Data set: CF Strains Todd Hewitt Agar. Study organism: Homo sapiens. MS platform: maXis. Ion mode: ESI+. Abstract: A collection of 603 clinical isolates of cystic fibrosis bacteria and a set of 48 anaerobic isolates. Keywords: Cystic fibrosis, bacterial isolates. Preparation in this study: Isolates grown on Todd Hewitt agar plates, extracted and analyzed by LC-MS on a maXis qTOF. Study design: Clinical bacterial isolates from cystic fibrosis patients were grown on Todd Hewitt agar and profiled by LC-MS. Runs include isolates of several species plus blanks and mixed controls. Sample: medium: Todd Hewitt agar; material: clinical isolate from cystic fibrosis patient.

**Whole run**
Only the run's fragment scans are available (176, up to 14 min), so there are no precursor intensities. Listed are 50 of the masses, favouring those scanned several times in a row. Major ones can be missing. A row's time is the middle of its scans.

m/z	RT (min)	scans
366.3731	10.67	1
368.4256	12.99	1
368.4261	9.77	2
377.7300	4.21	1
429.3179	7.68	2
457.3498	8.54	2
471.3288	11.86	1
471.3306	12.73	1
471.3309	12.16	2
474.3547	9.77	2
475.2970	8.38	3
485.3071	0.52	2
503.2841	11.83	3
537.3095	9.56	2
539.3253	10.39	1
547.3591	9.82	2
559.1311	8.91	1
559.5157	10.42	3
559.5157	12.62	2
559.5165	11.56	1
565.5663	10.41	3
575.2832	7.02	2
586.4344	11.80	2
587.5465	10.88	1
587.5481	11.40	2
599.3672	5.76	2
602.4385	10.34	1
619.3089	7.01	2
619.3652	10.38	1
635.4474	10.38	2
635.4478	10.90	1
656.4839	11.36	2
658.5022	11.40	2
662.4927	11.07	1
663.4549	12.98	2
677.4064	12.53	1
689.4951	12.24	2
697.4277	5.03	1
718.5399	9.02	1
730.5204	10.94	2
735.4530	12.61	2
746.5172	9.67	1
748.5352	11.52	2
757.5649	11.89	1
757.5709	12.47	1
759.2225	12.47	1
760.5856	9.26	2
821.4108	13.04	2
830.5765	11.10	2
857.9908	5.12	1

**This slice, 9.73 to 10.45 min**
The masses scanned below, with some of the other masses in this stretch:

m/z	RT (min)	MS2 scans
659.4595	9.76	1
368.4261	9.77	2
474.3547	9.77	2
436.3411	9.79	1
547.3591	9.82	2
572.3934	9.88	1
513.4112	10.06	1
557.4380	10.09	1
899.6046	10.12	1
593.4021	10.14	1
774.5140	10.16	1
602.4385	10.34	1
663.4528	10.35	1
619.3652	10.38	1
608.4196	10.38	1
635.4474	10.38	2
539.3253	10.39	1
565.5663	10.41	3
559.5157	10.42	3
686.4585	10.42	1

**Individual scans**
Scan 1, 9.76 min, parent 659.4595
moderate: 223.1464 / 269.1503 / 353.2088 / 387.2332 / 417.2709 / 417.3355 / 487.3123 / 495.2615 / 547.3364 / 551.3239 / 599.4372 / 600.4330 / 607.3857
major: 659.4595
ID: Ion C36H64N2NaO7+, likely [M+Na]+ of C36H64N2O7; structure open. This scan alone may not settle the call. Confidence 0.83.
Fragment ions:
m/z 659.4595 C36H64N2NaO7+ precursor
m/z 599.4372 C34H60N2NaO5+ (loss of C2H4O2)
m/z 547.3364 C28H48N2NaO7+ (loss of C8H16)
m/z 487.3123 C26H44N2NaO5+ (loss of C10H20O2)

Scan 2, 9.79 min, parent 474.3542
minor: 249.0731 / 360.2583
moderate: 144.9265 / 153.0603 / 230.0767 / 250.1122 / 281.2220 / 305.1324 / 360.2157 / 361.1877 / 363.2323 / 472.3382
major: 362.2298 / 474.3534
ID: Tentative composition C29H48NO4+. This scan alone may not settle the call.

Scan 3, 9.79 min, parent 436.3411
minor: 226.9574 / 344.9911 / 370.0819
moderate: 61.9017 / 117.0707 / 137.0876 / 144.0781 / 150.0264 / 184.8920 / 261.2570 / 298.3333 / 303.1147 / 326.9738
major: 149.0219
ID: Tentative composition C26H46NO4+. Confidence 0.61.
Fragment ions:
m/z 261.2570 C19H33+ (loss of C7H13NO4)
m/z 149.0219 C8H5O3+
m/z 117.0707 C9H9+

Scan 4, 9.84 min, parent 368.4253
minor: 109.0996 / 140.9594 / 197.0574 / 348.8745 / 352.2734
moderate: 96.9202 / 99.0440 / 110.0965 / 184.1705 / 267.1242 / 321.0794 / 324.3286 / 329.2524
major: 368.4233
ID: Tentative composition C25H54N+. This scan alone may not settle the call.

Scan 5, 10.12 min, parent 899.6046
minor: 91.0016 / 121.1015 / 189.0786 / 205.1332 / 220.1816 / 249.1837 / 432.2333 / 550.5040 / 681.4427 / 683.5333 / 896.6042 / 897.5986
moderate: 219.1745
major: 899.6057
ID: Tentative composition C56H83O9+. This ion alone may not settle the call.

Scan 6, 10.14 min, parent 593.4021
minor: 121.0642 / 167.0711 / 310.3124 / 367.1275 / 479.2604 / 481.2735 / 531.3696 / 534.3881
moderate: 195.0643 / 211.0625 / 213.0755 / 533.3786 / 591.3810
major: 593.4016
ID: Tentative composition C32H58NaO8+. This scan alone may not settle the call.

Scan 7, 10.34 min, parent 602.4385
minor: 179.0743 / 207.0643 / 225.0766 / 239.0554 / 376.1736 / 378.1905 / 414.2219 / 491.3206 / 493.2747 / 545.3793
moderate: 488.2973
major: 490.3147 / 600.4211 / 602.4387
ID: Tentative composition C34H61NNaO6+. This scan alone may not settle the call. Confidence 0.77.
Fragment ions:
m/z 602.4387 C34H61NNaO6+ precursor
m/z 545.3793 C31H54NaO6+ (loss of C3H7N)
m/z 490.3147 C26H45NNaO6+ (loss of C8H16)
m/z 488.2973 C26H43NNaO6+ (loss of C8H18)
m/z 378.1905 C18H29NNaO6+
m/z 376.1736 C18H27NNaO6+
m/z 239.0554 C11H11O6+
m/z 225.0766 C11H13O5+
m/z 207.0643 C11H11O4+

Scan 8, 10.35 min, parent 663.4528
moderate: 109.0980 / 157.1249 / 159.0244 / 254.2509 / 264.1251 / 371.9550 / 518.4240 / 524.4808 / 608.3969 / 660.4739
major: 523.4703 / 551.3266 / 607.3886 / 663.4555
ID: The ion is C42H64O4P+. This scan alone may not settle the call. Much of the strong signal is not assigned to this ion.

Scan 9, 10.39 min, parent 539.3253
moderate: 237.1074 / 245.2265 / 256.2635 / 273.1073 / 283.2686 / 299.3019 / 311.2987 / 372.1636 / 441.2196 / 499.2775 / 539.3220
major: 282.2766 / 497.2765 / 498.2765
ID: The ion is C31H49NaO4P+. This ion alone may not settle the call. Much of the strong signal is not assigned to this ion.

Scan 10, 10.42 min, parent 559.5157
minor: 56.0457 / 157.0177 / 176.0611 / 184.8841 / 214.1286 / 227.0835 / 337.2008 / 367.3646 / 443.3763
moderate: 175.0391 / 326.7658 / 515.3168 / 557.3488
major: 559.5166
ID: Tentative composition C34H68N2NaO2+. This ion alone may not settle the call.

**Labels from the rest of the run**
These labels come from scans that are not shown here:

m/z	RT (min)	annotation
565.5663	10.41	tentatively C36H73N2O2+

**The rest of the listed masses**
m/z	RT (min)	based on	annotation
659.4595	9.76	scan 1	probably C36H64N2O7 [M+Na]+
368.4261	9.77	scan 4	tentatively C25H54N+
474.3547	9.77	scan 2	tentatively C29H48NO4+
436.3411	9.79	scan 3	tentatively C26H46NO4+
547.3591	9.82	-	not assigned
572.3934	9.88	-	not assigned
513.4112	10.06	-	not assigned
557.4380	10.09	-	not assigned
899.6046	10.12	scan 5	tentatively C56H83O9+
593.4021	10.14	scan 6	tentatively C32H58NaO8+
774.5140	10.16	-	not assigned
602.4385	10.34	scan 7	tentatively C34H61NNaO6+
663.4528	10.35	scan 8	probably C42H64O4P+ (the spectrum may be mixed)
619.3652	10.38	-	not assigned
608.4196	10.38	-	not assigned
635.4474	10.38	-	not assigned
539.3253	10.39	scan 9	probably C31H49NaO4P+ (the spectrum may be mixed)
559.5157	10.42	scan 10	tentatively C34H68N2NaO2+
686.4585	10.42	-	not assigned